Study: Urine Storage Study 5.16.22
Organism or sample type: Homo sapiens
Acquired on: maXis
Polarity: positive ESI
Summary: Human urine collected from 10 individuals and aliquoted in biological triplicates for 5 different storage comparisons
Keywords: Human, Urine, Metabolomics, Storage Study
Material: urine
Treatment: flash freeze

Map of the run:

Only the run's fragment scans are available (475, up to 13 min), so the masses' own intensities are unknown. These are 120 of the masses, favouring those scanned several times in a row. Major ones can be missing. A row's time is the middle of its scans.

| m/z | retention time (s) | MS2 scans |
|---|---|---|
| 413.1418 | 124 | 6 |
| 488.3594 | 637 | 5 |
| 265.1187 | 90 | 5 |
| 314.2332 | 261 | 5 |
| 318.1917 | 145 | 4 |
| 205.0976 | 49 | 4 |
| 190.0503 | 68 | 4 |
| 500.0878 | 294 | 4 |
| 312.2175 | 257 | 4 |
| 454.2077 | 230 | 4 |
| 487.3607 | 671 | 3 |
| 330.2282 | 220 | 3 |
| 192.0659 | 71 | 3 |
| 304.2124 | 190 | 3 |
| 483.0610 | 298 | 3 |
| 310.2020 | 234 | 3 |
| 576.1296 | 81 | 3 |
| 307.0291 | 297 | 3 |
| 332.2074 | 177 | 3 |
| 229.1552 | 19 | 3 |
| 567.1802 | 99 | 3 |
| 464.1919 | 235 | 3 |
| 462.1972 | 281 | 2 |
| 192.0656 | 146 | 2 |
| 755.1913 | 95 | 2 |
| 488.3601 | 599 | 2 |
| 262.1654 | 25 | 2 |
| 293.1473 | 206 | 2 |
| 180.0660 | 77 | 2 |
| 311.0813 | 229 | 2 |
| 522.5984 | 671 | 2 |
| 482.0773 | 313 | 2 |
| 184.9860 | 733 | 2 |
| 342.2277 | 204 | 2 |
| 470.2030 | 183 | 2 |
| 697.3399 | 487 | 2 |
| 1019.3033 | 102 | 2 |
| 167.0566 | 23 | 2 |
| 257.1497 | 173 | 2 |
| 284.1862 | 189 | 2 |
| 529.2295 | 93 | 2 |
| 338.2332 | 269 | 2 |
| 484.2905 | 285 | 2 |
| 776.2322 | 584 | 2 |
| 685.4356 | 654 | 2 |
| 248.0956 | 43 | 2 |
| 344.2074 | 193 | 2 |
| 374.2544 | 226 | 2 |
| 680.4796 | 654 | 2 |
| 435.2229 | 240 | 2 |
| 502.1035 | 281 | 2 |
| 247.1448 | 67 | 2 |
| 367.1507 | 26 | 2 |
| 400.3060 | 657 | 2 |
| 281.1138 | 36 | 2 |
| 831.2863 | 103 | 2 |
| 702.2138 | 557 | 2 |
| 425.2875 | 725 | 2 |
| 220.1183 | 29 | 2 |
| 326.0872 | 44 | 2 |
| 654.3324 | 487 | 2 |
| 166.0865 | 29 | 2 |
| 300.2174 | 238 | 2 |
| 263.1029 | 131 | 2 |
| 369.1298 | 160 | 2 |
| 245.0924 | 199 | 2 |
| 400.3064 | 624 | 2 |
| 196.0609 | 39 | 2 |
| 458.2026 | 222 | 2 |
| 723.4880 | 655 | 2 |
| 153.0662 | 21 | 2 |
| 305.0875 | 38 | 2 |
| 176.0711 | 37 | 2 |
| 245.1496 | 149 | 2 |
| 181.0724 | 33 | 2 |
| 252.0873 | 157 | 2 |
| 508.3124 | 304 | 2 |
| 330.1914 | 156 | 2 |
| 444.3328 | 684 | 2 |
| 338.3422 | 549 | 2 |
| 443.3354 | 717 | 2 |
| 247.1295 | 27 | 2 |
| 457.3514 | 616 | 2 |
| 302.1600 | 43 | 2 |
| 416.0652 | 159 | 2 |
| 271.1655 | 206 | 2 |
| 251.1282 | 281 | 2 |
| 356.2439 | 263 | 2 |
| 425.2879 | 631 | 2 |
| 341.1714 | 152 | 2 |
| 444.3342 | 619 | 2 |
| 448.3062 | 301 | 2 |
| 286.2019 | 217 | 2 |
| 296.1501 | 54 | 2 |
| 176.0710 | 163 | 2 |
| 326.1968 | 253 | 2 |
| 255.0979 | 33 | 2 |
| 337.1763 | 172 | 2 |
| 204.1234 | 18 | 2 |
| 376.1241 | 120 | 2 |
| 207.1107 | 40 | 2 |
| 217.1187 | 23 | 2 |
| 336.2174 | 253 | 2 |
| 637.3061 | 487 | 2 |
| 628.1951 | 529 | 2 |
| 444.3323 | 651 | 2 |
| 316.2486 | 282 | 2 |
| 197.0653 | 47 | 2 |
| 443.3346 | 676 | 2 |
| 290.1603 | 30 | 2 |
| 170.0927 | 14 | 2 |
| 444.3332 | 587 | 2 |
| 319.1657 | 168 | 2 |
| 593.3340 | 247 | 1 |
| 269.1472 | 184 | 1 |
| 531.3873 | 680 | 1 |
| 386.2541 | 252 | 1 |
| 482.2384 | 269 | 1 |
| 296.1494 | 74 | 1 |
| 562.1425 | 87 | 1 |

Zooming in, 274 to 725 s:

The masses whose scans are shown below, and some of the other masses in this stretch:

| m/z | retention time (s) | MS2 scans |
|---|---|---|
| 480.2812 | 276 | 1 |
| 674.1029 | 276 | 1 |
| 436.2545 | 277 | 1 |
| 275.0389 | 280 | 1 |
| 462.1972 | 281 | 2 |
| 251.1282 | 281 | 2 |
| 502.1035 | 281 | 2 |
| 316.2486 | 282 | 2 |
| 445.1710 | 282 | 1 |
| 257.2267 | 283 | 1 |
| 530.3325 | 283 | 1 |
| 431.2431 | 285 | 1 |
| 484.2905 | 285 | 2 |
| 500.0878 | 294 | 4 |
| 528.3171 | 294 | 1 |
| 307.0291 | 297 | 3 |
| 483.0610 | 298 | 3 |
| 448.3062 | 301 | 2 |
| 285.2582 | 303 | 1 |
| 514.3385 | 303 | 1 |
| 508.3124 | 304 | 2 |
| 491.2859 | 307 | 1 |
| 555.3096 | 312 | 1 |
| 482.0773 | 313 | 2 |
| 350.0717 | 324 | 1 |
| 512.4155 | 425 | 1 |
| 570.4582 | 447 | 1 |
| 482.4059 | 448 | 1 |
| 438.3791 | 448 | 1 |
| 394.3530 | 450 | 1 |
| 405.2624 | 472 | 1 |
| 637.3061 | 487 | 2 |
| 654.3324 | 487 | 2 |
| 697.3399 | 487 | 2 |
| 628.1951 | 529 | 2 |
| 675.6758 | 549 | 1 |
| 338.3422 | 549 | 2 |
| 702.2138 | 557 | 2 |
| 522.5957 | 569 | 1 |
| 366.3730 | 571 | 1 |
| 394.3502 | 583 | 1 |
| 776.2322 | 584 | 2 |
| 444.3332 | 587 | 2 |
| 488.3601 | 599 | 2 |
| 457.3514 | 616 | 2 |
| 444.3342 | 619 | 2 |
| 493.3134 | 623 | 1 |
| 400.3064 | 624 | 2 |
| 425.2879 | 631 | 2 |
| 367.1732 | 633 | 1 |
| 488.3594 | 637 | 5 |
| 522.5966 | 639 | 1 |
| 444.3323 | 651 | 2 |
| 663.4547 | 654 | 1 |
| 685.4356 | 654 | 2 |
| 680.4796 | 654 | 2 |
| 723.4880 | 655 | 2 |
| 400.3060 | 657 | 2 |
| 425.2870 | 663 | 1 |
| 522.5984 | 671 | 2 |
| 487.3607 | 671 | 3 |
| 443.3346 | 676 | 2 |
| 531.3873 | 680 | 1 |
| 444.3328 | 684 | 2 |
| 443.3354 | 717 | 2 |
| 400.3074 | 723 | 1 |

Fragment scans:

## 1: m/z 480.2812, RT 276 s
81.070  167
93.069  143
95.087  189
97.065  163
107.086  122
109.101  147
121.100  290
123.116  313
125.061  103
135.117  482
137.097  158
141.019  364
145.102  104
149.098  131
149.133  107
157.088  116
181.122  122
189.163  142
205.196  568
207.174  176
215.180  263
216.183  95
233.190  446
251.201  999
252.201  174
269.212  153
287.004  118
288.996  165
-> Ion C22H42NO10+, likely [M+NH4]+ of C22H38O10; structure open. Estimated probability 0.72.
Peaks:
269.212: C16H29O3+
251.201: C16H27O2+
233.190: C16H25O+
215.180: C16H23+
207.174: C14H23O+
205.196: C15H25+
181.122: C11H17O2+
149.133: C11H17+
137.097: C9H13O+
135.117: C10H15+
125.061: C7H9O2+
123.116: C9H15+
121.100: C9H13+
109.101: C8H13+
107.086: C8H11+
97.065: C6H9O+
93.069: C7H9+
81.070: C6H9+

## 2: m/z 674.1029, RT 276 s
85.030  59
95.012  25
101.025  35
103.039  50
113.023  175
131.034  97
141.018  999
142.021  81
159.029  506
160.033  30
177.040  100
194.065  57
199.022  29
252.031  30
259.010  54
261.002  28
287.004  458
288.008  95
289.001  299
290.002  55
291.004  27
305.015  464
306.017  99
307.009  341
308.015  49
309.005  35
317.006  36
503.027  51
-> Fragments with one fitting formula: 159.029 C6H7O5+, 131.034 C5H7O4+, 113.023 C5H5O3+. No formula scored well. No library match.

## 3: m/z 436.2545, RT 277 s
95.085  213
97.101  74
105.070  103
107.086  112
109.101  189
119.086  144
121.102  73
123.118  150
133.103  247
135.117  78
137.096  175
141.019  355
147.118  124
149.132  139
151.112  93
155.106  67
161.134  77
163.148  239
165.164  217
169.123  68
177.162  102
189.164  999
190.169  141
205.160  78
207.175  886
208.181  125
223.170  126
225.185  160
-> Ion C20H38NO9+, likely [M+NH4]+ of C20H34O9; structure open. Estimated probability 0.92.
Peaks:
225.185: C14H25O2+
223.170: C14H23O2+
207.175: C14H23O+
205.160: C14H21O+
189.164: C14H21+
169.123: C10H17O2+
165.164: C12H21+
163.148: C12H19+
155.106: C9H15O2+
151.112: C10H15O+
149.132: C11H17+
147.118: C11H15+
141.019: C6H5O4+
137.096: C9H13O+
135.117: C10H15+
123.118: C9H15+
119.086: C9H11+
109.101: C8H13+
107.086: C8H11+
105.070: C8H9+
97.101: C7H13+
95.085: C7H11+

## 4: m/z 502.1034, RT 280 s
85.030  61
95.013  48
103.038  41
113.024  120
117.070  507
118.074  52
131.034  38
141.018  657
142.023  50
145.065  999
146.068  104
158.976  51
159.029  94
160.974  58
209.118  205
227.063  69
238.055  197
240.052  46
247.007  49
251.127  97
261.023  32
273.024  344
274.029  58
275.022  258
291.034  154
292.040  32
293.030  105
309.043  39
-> Ion C22H26Cl2NO8+, likely [M+NH4]+ of C22H22Cl2O8; structure open. Estimated probability 0.90.
Peaks:
293.030: C13H9O8+
291.034: C16H13Cl2O+
273.024: C16H11Cl2+
251.127: C14H19O4+
247.007: C14H9Cl2+
209.118: C12H17O3+
159.029: C6H7O5+
158.976: C7H5Cl2+
145.065: C10H9O+
141.018: C6H5O4+
117.070: C9H9+
113.024: C5H5O3+
103.038: C4H7O3+
95.013: C5H3O2+

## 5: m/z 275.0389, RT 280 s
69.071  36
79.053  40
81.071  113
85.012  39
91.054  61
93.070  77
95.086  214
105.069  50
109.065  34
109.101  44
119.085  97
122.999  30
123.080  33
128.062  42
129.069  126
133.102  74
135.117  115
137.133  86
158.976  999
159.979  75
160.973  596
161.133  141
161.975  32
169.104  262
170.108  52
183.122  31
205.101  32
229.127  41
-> Best ion formula, uncertain: C16H13Cl2+.

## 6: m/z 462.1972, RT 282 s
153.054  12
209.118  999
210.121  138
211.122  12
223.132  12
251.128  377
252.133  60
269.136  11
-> Ion C20H32NO11+, likely [M+NH4]+ of C20H28O11; structure open. Estimated probability 0.99.
Peaks:
251.128: C14H19O4+
209.118: C12H17O3+

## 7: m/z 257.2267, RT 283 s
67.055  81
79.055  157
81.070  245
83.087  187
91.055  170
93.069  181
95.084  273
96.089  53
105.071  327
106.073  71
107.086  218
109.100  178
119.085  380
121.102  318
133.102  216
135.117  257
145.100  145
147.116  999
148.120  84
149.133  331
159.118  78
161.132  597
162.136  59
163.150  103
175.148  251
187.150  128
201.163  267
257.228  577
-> Ion formula C19H29+; adduct and structure open. Estimated probability 1.00.
Peaks:
257.228: C19H29+ (precursor)
201.163: C15H21+ (C4H8 lost)
175.148: C13H19+ (C6H10 lost)
161.132: C12H17+ (C7H12 lost)
149.133: C11H17+
145.100: C11H13+
135.117: C10H15+
133.102: C10H13+
121.102: C9H13+
119.085: C9H11+
107.086: C8H11+
91.055: C7H7+
81.070: C6H9+
Possible structures (probability):
Androstane-3,17-diol, CC12CCC3C(CCC4CC(O)CCC43C)C1CCC2O as [M+H-2H2O]+, p=0.17
CC12CCCC1C1CC=C3CC(O)CCC3(C)C1CC2 as [M+H-H2O]+, p=0.09
CC12CCCC=C1CCC1C2CCC2(C)C(O)CCC12 as [M+H-H2O]+, p=0.09
not listed, p=0.65

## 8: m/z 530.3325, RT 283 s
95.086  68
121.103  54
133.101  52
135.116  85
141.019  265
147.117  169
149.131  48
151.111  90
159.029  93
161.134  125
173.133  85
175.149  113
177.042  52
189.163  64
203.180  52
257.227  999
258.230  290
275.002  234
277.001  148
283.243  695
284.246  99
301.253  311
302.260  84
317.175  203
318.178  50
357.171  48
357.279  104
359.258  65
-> Ion C27H48NO9+, likely [M+NH4]+ of C27H44O9; structure open. Estimated probability 0.92. Likely class: Steroids and steroid derivatives.
Peaks:
357.279: C24H37O2+
301.253: C21H33O+
283.243: C21H31+
257.227: C19H29+
203.180: C15H23+
175.149: C13H19+
173.133: C13H17+
161.134: C12H17+
159.029: C6H7O5+
147.117: C11H15+
141.019: C6H5O4+
135.116: C10H15+
133.101: C10H13+
95.086: C7H11+
Possible structures for C27H44O9 [M+NH4]+ (probability):
Pregnanetriol 3a-O-b-glucuronide, CC(O)C1(O)CCC2C3CCC4CC(OC5OC(C(=O)O)C(O)C(O)C5O)CCC4(C)C3CCC21C, p=0.13
CC12CCC(O)CC1CCC1C2CCC2(C)C(C(CO)OC3OC(C(=O)O)C(O)C(O)C3O)CCC12, p=0.04
not listed, p=0.83

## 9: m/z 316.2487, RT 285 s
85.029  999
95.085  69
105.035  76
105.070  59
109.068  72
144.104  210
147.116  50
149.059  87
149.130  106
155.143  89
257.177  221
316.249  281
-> Ion formula C17H34NO4+; adduct and structure open. Estimated probability 1.00. Likely class: Fatty Acyls.
Peaks:
316.249: C17H34NO4+ (precursor)
155.143: C10H19O+
149.059: C9H9O2+
147.116: C11H15+
105.070: C8H9+
105.035: C7H5O+
95.085: C7H11+
85.029: C4H5O2+

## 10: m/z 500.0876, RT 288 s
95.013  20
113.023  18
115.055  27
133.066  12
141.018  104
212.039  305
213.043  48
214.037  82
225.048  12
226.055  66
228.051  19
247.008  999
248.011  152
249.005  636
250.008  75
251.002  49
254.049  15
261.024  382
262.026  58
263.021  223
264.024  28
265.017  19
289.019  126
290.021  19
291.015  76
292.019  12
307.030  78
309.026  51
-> Ion formula C22H24Cl2NO8+; adduct and structure open. Estimated probability 0.91.
Peaks:
307.030: C16H13Cl2O2+
289.019: C16H11Cl2O+
261.024: C15H11Cl2+
247.008: C14H9Cl2+
212.039: C14H9Cl+•
141.018: C6H5O4+

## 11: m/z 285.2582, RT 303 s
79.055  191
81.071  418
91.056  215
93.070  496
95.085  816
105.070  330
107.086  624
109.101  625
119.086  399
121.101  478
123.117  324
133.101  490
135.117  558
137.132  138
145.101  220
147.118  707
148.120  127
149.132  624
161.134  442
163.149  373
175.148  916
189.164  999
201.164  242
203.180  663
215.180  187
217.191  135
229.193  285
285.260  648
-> Candidate ion formulas, none certain: C21H33+ 0.78. Under C21H33+: fragment formulas: 215.180 C16H23+, 203.180 C15H23+, 201.164 C15H21+, 189.164 C14H21+, 175.148 C13H19+, 163.149 C12H19+, 149.132 C11H17+, 147.118 C11H15+, 145.101 C11H13+, 135.117 C10H15+, 133.101 C10H13+, 123.117 C9H15+, 121.101 C9H13+, 119.086 C9H11+, 109.101 C8H13+, 107.086 C8H11+, 105.070 C8H9+, 95.085 C7H11+, 93.070 C7H9+, 81.071 C6H9+, 79.055 C6H7+. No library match.

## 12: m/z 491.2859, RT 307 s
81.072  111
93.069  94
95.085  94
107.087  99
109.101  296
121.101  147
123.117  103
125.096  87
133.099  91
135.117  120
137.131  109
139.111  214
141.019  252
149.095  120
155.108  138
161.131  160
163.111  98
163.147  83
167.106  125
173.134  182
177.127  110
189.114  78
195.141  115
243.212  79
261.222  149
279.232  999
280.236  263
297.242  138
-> Ion C24H43O10+, likely [M+H]+ of C24H42O10; structure open. Estimated probability 0.92. Likely class: Fatty Acyls.
Peaks:
279.232: C18H31O2+
261.222: C18H29O+
177.127: C12H17O+
167.106: C10H15O2+
163.147: C12H19+
163.111: C11H15O+
155.108: C9H15O2+
149.095: C10H13O+
141.019: C6H5O4+
139.111: C9H15O+
135.117: C10H15+
125.096: C8H13O+
123.117: C9H15+
121.101: C9H13+
109.101: C8H13+
95.085: C7H11+
Possible structures for C24H42O10 [M+H]+ (probability):
12-Hydroxy-13-O-glucuronoside-octadec-9Z-enoate, CCCCCC(O)C(CC=CCCCCCCCC(=O)O)OC1OC(C(=O)O)C(O)C(O)C1O, p=0.10
12-O-Glucuronoside-13-hydroxyoctadec-9Z-enoate, CCCCCC(OC1OC(C(=O)O)C(O)C(O)C1O)C(O)CC=CCCCCCCCC(=O)O, p=0.10
9-Hydroxy-10-O-glucuronoside-12Z-octadecenoate, CCCCCC=CCC(OC1OC(C(=O)O)C(O)C(O)C1O)C(O)CCCCCCCC(=O)O, p=0.09
10-Hydroxy-octadec-12Z-enoate-9-glucuronide, CCCCCC=CCC(O)C(CCCCCCCC(=O)O)OC1OC(C(=O)O)C(O)C(O)C1O, p=0.04
not listed, p=0.67

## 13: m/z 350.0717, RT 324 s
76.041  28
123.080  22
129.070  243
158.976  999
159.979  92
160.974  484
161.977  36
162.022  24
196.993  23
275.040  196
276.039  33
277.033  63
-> Ion formula C18H18Cl2NO2+; adduct and structure open. Estimated probability 1.00.
Peaks:
275.040: C16H13Cl2+ (C2H5NO2 lost)
158.976: C7H5Cl2+
129.070: C10H9+

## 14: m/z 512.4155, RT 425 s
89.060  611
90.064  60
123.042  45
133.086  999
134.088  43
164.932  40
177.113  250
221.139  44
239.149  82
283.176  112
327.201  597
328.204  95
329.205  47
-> Ion C26H58NO8+, likely [M+NH4]+ of C26H54O8; structure open. Estimated probability 0.93.
Peaks:
283.176: C12H27O7+
239.149: C10H23O6+
221.139: C10H21O5+
177.113: C8H17O4+
133.086: C6H13O3+
89.060: C4H9O2+
Possible structures for C26H54O8 [M+NH4]+ (probability):
Dodecylheptaglycol, CCCCCCCCCCCCOCCOCCOCCOCCOCCOCCOCCO, p=0.38
CCCCCCCCCCC(C)OCCOCCOCCOCCOCCOCCOCCO (in silico), p=0.04
CCCCCCCC(CCCC)OCCOCCOCCOCCOCCOCCOCCO, p=0.04
not listed, p=0.54

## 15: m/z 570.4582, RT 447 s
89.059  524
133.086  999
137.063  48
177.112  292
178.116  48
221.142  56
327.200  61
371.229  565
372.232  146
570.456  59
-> Ion C29H64NO9+, likely [M+NH4]+ of C29H60O9; structure open. Estimated probability 0.95. Likely class: Organooxygen compounds.
Peaks:
570.456: C29H64NO9+ (precursor)
371.229: C16H35O9+
177.112: C8H17O4+
133.086: C6H13O3+
89.059: C4H9O2+
Possible structures for C29H60O9 [M+NH4]+ (probability):
CCCCCCCCCCCC(C)OCCOCCOCCOCCOCCOCCOCCOCCO, p=0.26
CCCCCCCCCCCCCOCCOCCOCCOCCOCCOCCOCCOCCO, p=0.14
CCCCCCCCCCC(CC)OCCOCCOCCOCCOCCOCCOCCOCCO (in silico), p=0.04
CCCCCCC(CCCCCC)OCCOCCOCCOCCOCCOCCOCCOCCO (in silico), p=0.03
not listed, p=0.53

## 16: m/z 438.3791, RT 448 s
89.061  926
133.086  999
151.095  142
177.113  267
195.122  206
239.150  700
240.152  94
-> Ion C23H52NO6+, likely [M+NH4]+ of C23H48O6; structure open. Estimated probability 0.90. Likely class: Organooxygen compounds.
Peaks:
239.150: C10H23O6+
195.122: C8H19O5+
Possible structures for C23H48O6 [M+NH4]+ (probability):
2-[2-[2-[2-(2-tridecoxyethoxy)ethoxy]ethoxy]ethoxy]ethanol, CCCCCCCCCCCCCOCCOCCOCCOCCOCCO, p=0.13
CCCCCCCCCCCC(C)OCCOCCOCCOCCOCCO (in silico), p=0.08
CCCCCCCC(CCCCC)OCCOCCOCCOCCOCCO, p=0.03
not listed, p=0.76

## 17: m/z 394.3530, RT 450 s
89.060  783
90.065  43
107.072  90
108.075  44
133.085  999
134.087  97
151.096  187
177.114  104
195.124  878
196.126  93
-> Ion C21H48NO5+, likely [M+NH4]+ of C21H44O5; structure open. Estimated probability 0.98.
Peaks:
195.124: C8H19O5+
151.096: C6H15O4+
Possible structures for C21H44O5 [M+NH4]+ (probability):
2-[2-[2-(2-tridecoxyethoxy)ethoxy]ethoxy]ethanol, CCCCCCCCCCCCCOCCOCCOCCOCCO, p=0.13
2-[2-[2-(2-tridecan-7-yloxyethoxy)ethoxy]ethoxy]ethanol, CCCCCCC(CCCCCC)OCCOCCOCCOCCO, p=0.06
CCCCCCCCCCCC(C)OCCOCCOCCOCCO (in silico), p=0.04
not listed, p=0.77

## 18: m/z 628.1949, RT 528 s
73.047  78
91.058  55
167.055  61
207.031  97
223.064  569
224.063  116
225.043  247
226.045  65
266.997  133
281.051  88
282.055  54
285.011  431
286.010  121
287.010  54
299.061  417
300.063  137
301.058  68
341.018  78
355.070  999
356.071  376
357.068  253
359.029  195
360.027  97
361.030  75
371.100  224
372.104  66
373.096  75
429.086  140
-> Likely siloxane background ion. Estimated probability 0.95.

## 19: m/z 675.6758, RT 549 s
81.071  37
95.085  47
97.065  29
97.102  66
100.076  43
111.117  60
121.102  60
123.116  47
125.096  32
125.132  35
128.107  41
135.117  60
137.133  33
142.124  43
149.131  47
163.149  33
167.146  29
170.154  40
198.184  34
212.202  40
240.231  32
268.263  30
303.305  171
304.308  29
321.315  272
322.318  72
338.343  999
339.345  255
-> Ion formula C44H87N2O2+; adduct and structure open. Estimated probability 0.99. Likely class: Fatty Acyls.
Peaks:
338.343: C22H44NO+
321.315: C22H41O+
303.305: C22H39+
142.124: C8H16NO+
135.117: C10H15+
128.107: C7H14NO+
123.116: C9H15+
121.102: C9H13+
111.117: C8H15+
100.076: C5H10NO+
97.102: C7H13+
95.085: C7H11+

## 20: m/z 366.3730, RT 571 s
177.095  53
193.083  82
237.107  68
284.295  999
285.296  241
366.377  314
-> Ion formula C24H48NO+; adduct and structure open. Estimated probability 0.92.
Peaks:
366.377: C24H48NO+ (precursor)
284.295: C18H38NO+ (C6H10 lost)
Possible structures for C24H47NO [M+H]+ (probability):
N-cyclohexyloctadecanamide, CCCCCCCCCCCCCCCCCC(=O)NC1CCCCC1, p=0.24
N-cyclohexyl-7-ethyl-2-pentylundecanamide, CCCCCC(CCCCC(CC)CCCC)C(=O)NC1CCCCC1, p=0.03
not listed, p=0.73

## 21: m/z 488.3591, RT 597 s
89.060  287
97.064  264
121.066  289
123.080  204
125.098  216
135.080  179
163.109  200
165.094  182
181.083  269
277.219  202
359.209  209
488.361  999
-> Best ion formula, uncertain: C26H50NO7+.

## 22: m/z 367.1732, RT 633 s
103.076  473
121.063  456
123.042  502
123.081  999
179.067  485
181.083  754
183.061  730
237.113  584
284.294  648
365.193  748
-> Best ion formula, uncertain: C17H28NaO7+. The call may need more than this one scan. Estimated probability 0.68.
Peaks:
237.113: C13H17O4+
179.067: C8H12NaO3+
123.081: C8H11O+
123.042: C5H8NaO2+
121.063: C6H10NaO+
103.076: C5H11O2+

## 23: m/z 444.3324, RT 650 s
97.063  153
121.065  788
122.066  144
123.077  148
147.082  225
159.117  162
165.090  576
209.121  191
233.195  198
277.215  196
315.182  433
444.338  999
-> Ion formula C24H46NO6+; adduct and structure open. Estimated probability 0.98.
Peaks:
444.338: C24H46NO6+ (precursor)
209.121: C15H15N+•
165.090: C10H13O2+
159.117: C12H15+
121.065: C8H9O+

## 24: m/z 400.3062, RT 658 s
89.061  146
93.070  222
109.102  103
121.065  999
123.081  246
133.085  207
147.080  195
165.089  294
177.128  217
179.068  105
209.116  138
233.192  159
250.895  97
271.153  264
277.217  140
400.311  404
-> Ion C22H42NO5+, likely [M+NH4]+ of C22H38O5; structure open. Estimated probability 0.96.
Peaks:
177.128: C12H17O+
147.080: C10H11O+
123.081: C8H11O+
121.065: C8H9O+
109.102: C8H13+
93.070: C7H9+
Possible structures for C22H38O5 [M+NH4]+ (probability):
Triton X-45(n=4), CC(C)(C)CC(C)(C)c1ccc(OCCOCCOCCOCCO)cc1, p=0.41
not listed, p=0.59

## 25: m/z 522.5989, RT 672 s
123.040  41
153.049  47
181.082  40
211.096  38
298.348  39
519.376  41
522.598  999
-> Ion formula C36H76N+; adduct and structure open. This scan alone may not settle the call.

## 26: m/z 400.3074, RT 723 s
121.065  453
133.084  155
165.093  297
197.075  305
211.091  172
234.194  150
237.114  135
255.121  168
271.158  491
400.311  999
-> Best ion formula, uncertain: C22H42NO5+.

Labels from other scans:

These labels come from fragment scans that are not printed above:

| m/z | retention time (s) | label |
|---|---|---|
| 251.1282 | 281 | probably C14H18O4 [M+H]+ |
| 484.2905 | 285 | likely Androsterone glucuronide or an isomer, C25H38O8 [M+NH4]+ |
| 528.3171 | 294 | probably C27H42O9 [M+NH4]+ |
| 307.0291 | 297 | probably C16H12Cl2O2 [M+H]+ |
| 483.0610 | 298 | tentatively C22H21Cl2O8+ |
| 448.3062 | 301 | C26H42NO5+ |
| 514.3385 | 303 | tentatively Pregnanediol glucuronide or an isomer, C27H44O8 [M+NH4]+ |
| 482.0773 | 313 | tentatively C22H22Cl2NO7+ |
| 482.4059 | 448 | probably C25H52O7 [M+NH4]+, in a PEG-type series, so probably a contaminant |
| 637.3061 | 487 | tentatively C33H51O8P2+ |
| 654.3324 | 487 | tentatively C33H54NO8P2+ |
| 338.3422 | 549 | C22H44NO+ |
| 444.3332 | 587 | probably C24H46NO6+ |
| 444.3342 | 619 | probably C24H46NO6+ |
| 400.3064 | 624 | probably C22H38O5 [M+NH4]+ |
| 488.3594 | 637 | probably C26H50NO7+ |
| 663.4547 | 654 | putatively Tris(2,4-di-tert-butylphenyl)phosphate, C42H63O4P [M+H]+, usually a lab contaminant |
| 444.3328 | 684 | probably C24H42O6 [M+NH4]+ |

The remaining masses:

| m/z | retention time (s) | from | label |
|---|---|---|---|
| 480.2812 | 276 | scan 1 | probably C22H38O10 [M+NH4]+ |
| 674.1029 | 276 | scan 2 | no label |
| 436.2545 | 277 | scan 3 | probably C20H34O9 [M+NH4]+ |
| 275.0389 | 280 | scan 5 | tentatively C16H13Cl2+ |
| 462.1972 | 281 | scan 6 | probably C20H28O11 [M+NH4]+ |
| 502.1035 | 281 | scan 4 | probably C22H22Cl2O8 [M+NH4]+ |
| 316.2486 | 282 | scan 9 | C17H34NO4+ |
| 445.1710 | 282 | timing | probably [M+H]+ of the molecule that gives 462.1972 (C20H28O11) |
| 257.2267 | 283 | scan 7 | C19H29+ |
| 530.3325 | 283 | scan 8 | probably C27H44O9 [M+NH4]+ |
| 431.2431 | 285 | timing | probably [M+H-2H2O]+ of the molecule that gives 484.2905 (likely Androsterone glucuronide or an isomer) |
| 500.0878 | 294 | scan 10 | C22H24Cl2NO8+ |
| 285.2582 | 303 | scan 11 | no label |
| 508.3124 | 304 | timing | probably [M+NH4]+ of the molecule that gives 491.2859 (C24H42O10) |
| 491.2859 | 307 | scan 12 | probably C24H42O10 [M+H]+ |
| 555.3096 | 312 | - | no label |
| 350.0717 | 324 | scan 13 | C18H18Cl2NO2+ |
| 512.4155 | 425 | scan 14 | probably C26H54O8 [M+NH4]+ |
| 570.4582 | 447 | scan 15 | probably C29H60O9 [M+NH4]+, in a PEG-type series, so probably a contaminant |
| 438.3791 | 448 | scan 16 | probably C23H48O6 [M+NH4]+, in a PEG-type series, so probably a contaminant |
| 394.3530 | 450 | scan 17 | probably C21H44O5 [M+NH4]+, in a PEG-type series, so probably a contaminant |
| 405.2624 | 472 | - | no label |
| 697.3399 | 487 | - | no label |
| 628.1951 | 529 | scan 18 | probably a siloxane background ion |
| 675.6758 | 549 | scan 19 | C44H87N2O2+ |
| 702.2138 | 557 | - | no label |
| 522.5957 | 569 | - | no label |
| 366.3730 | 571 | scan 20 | C24H48NO+ |
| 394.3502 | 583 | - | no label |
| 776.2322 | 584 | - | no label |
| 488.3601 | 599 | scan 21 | tentatively C26H50NO7+ |
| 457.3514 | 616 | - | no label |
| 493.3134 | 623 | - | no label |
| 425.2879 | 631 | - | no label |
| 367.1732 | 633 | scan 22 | tentatively C17H28NaO7+ |
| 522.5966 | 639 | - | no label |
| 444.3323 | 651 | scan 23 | C24H46NO6+ |
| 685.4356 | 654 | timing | probably [M+Na]+ of the molecule that gives 663.4547 (putatively Tris(2,4-di-tert-butylphenyl)phosphate), usually a lab contaminant |
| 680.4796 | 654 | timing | probably [M+NH4]+ of the molecule that gives 663.4547 (putatively Tris(2,4-di-tert-butylphenyl)phosphate), usually a lab contaminant |
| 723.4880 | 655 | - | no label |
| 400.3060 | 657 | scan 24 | probably C22H38O5 [M+NH4]+ |
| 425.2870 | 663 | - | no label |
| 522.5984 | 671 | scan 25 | probably C36H76N+ |
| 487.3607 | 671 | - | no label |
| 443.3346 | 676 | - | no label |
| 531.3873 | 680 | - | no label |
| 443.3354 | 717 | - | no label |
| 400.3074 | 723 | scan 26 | tentatively C22H42NO5+ |

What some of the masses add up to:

- At 281 s, 2 masses probably come from one molecule, C20H28O11: 462.1972 [M+NH4]+ and 445.1710 [M+H]+.
- At 285 s, 2 masses probably come from one molecule, likely Androsterone glucuronide or an isomer (C25H38O8): 484.2905 [M+NH4]+ and 431.2431 [M+H-2H2O]+.
- At 307 s, 2 masses probably come from one molecule, C24H42O10: 491.2859 [M+H]+ and 508.3124 [M+NH4]+.
- At 654 s, 3 masses probably come from one molecule, putatively Tris(2,4-di-tert-butylphenyl)phosphate (C42H63O4P), usually a lab contaminant: 663.4547 [M+H]+, 685.4356 [M+Na]+ and 680.4796 [M+NH4]+.